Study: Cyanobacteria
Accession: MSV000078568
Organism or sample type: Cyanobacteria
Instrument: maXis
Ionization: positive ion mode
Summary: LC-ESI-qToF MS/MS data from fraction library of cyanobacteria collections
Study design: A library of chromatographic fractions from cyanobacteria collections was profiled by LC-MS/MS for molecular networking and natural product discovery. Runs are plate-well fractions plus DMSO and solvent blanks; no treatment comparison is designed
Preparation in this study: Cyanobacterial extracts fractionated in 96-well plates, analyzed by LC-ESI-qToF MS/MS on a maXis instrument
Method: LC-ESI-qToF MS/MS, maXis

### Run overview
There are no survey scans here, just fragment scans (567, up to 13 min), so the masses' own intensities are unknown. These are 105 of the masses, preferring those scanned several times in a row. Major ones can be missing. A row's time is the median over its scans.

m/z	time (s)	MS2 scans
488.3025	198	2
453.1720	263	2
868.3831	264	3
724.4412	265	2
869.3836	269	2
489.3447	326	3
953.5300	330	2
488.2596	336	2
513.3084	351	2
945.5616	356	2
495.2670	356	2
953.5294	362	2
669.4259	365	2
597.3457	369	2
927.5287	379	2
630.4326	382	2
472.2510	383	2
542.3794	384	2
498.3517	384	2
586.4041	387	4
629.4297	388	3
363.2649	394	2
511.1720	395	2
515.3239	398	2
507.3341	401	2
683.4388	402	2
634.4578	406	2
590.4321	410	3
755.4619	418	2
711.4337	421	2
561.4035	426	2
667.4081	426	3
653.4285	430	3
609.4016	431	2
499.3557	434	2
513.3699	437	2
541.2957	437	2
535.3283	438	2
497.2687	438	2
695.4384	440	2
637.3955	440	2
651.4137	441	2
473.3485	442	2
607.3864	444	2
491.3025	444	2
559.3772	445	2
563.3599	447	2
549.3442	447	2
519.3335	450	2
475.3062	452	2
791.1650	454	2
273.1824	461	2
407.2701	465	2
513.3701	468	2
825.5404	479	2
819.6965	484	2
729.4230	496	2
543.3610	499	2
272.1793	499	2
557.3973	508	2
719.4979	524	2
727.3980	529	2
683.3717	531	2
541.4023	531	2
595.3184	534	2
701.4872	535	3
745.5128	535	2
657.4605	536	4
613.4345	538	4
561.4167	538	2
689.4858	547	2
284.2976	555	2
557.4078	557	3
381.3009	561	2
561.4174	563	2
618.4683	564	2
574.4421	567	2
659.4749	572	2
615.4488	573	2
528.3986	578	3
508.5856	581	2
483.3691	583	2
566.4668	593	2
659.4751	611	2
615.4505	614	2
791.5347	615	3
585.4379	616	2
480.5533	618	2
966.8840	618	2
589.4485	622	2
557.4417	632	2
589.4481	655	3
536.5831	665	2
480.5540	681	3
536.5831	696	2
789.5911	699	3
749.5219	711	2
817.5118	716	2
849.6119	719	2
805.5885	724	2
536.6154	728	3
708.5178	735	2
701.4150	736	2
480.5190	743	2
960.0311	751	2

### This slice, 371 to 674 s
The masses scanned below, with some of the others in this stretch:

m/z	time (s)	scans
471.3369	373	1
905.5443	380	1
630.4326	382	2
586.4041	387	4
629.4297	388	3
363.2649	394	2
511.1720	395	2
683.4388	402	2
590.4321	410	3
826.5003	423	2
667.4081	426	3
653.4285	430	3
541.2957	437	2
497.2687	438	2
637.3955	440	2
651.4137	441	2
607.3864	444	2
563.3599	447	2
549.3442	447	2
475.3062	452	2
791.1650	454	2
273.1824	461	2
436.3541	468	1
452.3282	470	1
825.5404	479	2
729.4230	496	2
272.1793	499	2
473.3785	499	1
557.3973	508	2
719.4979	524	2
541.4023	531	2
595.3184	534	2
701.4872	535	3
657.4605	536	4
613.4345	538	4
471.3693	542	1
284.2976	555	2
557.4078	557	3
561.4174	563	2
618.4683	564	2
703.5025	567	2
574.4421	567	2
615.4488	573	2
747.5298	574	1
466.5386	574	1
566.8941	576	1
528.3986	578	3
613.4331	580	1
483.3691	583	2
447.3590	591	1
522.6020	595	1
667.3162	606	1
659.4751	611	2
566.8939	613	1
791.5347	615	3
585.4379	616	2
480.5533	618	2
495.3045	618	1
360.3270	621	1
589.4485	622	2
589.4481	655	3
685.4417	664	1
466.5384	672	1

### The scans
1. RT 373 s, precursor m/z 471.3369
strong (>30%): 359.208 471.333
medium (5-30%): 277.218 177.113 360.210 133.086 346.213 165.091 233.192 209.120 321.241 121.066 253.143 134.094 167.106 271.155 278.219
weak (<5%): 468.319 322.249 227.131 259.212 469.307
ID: Tentatively CC(C)(C)CC(C)(C)c1ccc(OCCOCCOCCOCCOCCOCCO)cc1 or a related isomer (C26H46O7, [M+H]+). Estimated probability 0.52.
Assigned peaks: 121.066 = C8H9O+; 165.091 = C10H13O2+; 167.106 = C10H15O2+; 233.192 = C16H25O+; 253.143 = C14H21O4+; 271.155 = C14H23O5+; 277.218 = C18H29O2+; 321.241 = C20H33O3+; 359.208 = C18H31O7+; 471.333 = C26H47O7+ (precursor)
Structure candidates for C26H46O7 [M+H]+, most likely first: CC(C)(C)CC(C)(C)c1ccc(OCCOCCOCCOCCOCCOCCO)cc1 (0.35); something else (0.65)

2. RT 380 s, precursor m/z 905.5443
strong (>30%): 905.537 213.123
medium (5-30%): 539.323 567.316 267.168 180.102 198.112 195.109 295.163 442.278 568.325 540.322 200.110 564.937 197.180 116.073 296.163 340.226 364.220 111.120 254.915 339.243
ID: Ion formula probably C49H73N6O10+. Estimated probability 0.58.
Assigned peaks: 180.102 = C10H14NO2+; 195.109 = C5H15N4O4+; 198.112 = C10H16NO3+; 213.123 = C10H17N2O3+; 339.243 = C22H31N2O+; 905.537 = C49H73N6O10+ (precursor)
Structure candidates for C49H72N6O10 [M+H]+, most likely first: Pitiprolamide, CCCC1OC(=O)C2CCCN2C(=O)C(C(C)Cc2ccccc2)NC(=O)C2CCCN2C(=O)C2CCCN2C(=O)C(C(C)C)OC(=O)C2CCCN2C(=O)C(C(C)C)NC(=O)C1(C)C (0.31); CCCC1OC(=O)C2CCCN2C(=O)C(C(C)Cc2ccccc2)N=C(O)C2CCN(C2)C(=O)C2CCCN2C(=O)C(C(C)C)OC(=O)C2CCCN2C(=O)C(C(C)C)N=C(O)C1(C)C (0.09); CCCC1OC(=O)C2CCC(N2)C(=O)C(C(C)Cc2ccccc2)NC(=O)C2CCCN2C(=O)C2CCCN2C(=O)C(C(C)C)OC(=O)C2CCCN2C(=O)C(C(C)C)NC(=O)C1(C)C (0.09); something else (0.51)

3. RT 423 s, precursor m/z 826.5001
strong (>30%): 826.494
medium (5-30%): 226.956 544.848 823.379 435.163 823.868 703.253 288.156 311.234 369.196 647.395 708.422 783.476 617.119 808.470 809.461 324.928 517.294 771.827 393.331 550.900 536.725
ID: Ion formula probably C42H69N5NaO10+. Another ion of the same compound would help confirm this. Estimated probability 0.57.
Assigned peaks: 809.461 = C42H66N4NaO10+ (loss of NH3); 826.494 = C42H69N5NaO10+ (precursor)

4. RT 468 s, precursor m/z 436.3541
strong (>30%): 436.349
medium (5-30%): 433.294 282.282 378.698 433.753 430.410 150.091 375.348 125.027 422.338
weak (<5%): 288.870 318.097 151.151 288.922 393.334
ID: Composition C23H47N3NaO3+; not identified further. Another ion of the same compound would help confirm this.

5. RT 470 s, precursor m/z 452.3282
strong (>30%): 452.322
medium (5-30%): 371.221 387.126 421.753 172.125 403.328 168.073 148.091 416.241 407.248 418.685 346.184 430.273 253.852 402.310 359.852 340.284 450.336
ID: Ion formula probably C23H47KN3O3+. Another ion of the same compound would help confirm this.

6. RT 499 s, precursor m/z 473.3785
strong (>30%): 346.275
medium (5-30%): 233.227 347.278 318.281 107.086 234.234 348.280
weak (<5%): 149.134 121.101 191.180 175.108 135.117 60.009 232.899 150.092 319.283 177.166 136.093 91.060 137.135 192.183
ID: Ion formula probably C29H49N2O3+. Estimated probability 0.68.
Assigned peaks: 107.086 = C8H11+; 233.227 = C17H29+; 318.281 = C21H36NO+; 346.275 = C22H36NO2+

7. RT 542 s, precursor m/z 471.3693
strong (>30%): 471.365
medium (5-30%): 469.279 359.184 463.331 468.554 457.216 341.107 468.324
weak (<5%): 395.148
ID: Ion formula probably C27H51O6+.

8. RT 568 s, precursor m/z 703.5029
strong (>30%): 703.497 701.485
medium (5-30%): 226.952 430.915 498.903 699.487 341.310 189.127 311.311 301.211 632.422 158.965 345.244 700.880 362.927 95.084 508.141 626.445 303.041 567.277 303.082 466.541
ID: Ion formula probably C36H72NaO11+. Another ion of the same compound would help confirm this.

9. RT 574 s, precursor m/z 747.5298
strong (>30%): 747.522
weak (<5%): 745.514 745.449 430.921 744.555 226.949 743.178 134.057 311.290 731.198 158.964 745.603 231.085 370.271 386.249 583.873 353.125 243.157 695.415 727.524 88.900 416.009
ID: Ion formula probably C38H76NaO12+. Another ion of the same compound would help confirm this.

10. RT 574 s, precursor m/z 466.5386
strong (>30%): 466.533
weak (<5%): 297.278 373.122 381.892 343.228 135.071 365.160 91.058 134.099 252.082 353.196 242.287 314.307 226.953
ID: Ion formula probably C32H68N+. This scan alone may not settle the call.

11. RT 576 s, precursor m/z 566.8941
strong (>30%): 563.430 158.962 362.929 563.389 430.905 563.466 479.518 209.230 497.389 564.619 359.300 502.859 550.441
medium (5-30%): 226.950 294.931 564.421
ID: Likely inorganic or metal-containing ion. This scan alone may not settle the call. Estimated probability 0.64.

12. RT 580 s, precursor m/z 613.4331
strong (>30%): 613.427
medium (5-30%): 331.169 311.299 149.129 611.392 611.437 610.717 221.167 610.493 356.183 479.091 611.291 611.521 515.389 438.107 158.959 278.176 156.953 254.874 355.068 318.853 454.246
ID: Ion formula probably C32H62NaO9+. Another ion of the same compound would help confirm this.

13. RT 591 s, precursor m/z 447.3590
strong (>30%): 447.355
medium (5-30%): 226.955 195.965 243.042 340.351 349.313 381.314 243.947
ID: Composition C30H48NaO+; not identified further. Another ion of the same compound would help confirm this.

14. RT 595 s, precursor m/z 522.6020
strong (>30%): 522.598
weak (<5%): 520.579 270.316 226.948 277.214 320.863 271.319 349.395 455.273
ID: Ion formula probably C36H76N+. This scan alone may not settle the call.

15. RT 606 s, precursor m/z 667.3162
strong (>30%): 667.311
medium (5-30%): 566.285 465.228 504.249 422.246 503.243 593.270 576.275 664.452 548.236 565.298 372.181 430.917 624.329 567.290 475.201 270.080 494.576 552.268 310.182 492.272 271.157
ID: C38H43N4O7+; most likely C38H42N4O7 as [M+H]+. No structure assigned. This scan alone may not settle the call. Estimated probability 0.80.
Assigned peaks: 310.182 = C20H24NO2+; 372.181 = C21H26NO5+; 667.311 = C38H43N4O7+ (precursor)
Structure candidates for C38H42N4O7 [M+H]+, most likely first: C=Cc1c(C)c2cc3nc(c4c5nc(cc6[nH]c(cc1[nH]2)c(C)c6CC)C(C)=C5C(=O)OC4(O)C(=O)OCC)C(CCC(=O)OCC)C3C (0.32); COC(=O)CCC1=C(C)C2=NC1=CC1=NC(=Cc3[nH]c(c(=C(C)O)c3C)=CC3=NC(=C2)C(CCC(=O)OC)=C3C)C(C)=C1CCC(=O)OC (0.04); CCOC(=O)CC(O)=c1c(C)c2[nH]c1=CC1=NC(=CC3=NC(=CC4=NC(=C2)C(C)=C4CCC(=O)OC)C(CCC(=O)OC)=C3C)C(C)=C1C (0.03); something else (0.61)

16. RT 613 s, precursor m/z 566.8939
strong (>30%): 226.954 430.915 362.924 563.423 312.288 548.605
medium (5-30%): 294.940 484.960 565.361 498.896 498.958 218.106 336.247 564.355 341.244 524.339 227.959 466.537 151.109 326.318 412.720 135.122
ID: Likely inorganic or metal-containing ion. This scan alone may not settle the call. Estimated probability 0.53.

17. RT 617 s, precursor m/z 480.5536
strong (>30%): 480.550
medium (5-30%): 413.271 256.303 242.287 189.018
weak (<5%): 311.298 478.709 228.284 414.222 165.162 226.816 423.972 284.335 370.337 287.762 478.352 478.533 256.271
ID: Ion formula probably C33H70N+. This scan alone may not settle the call.

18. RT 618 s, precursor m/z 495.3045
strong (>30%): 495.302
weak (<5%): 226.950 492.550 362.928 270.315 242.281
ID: Composition C29H45NaO3P+; not identified further. Another ion of the same compound would help confirm this.

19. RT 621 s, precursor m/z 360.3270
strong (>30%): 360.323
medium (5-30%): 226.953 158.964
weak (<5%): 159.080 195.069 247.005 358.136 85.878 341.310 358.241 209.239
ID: Ion formula probably C22H43NNaO+. Another ion of the same compound would help confirm this.

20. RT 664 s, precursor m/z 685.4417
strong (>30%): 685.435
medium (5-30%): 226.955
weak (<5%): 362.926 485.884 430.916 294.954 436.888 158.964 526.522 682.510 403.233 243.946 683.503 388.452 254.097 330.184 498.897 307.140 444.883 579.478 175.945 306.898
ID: Ion formula probably C42H63NaO4P+. Another ion of the same compound would help confirm this.

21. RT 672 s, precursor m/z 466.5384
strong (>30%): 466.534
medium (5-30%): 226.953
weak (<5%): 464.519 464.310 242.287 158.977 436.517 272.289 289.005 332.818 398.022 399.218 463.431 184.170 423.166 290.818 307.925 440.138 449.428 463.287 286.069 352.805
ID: Ion formula probably C32H68N+. This scan alone may not settle the call.

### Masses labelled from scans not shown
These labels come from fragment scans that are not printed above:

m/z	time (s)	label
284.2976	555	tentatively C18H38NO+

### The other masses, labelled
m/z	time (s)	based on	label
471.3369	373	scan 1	tentatively CC(C)(C)CC(C)(C)c1ccc(OCCOCCOCCOCCOCCOCCO)cc1 or an isomer, C26H46O7 [M+H]+, usually a lab contaminant
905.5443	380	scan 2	tentatively C49H73N6O10+
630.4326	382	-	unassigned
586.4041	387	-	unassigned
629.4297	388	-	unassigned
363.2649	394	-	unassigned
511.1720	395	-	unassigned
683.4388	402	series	likely an ethoxylated polymer, in a series 44.026 Da apart in neutral mass
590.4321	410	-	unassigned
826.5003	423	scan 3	tentatively C42H69N5NaO10+
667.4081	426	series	likely an ethoxylated polymer, in a series 44.026 Da apart in neutral mass
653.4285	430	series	likely an ethoxylated polymer, in a series 44.026 Da apart in neutral mass
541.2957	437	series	likely an ethoxylated polymer, in a series 44.026 Da apart in neutral mass
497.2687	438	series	likely an ethoxylated polymer, in a series 44.026 Da apart in neutral mass
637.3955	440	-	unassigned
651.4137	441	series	likely an ethoxylated polymer, in a series 44.026 Da apart in neutral mass
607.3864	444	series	likely an ethoxylated polymer, in a series 44.026 Da apart in neutral mass
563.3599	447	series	likely an ethoxylated polymer, in a series 44.026 Da apart in neutral mass
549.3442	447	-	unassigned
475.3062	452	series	likely an ethoxylated polymer, in a series 44.026 Da apart in neutral mass
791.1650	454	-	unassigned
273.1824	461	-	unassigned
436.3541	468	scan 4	probably C23H47N3NaO3+
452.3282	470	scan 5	tentatively C23H47KN3O3+
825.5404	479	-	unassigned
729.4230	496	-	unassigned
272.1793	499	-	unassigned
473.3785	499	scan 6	tentatively C29H49N2O3+
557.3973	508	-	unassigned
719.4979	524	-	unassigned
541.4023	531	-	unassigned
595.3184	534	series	likely an ethoxylated polymer, in a series 44.026 Da apart in neutral mass
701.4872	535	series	likely an ethoxylated polymer, in a series 44.026 Da apart in neutral mass
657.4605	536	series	likely an ethoxylated polymer, in a series 44.026 Da apart in neutral mass
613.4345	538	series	likely an ethoxylated polymer, in a series 44.026 Da apart in neutral mass
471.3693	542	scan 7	tentatively C27H51O6+
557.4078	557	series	likely an ethoxylated polymer, in a series 44.026 Da apart in neutral mass
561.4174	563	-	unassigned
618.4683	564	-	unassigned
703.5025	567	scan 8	tentatively C36H72NaO11+
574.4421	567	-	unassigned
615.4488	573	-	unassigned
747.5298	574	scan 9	tentatively C38H76NaO12+
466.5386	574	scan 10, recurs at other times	tentatively C32H68N+ (perhaps background, or a peak's tail)
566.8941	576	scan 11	probably an inorganic or metal-containing ion
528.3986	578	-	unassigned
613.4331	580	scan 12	tentatively C32H62NaO9+, in a PEG-type series, so probably a contaminant
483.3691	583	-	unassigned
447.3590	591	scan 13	probably C30H48NaO+
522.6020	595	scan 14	tentatively C36H76N+
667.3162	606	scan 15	probably C38H42N4O7 [M+H]+
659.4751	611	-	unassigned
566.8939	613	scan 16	probably an inorganic or metal-containing ion
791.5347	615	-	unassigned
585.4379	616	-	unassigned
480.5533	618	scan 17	tentatively C33H70N+
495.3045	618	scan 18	probably C29H45NaO3P+
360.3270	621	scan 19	tentatively C22H43NNaO+
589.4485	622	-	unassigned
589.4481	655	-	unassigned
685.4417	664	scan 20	tentatively C42H63NaO4P+
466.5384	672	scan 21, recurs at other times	tentatively C32H68N+ (perhaps background, or a peak's tail)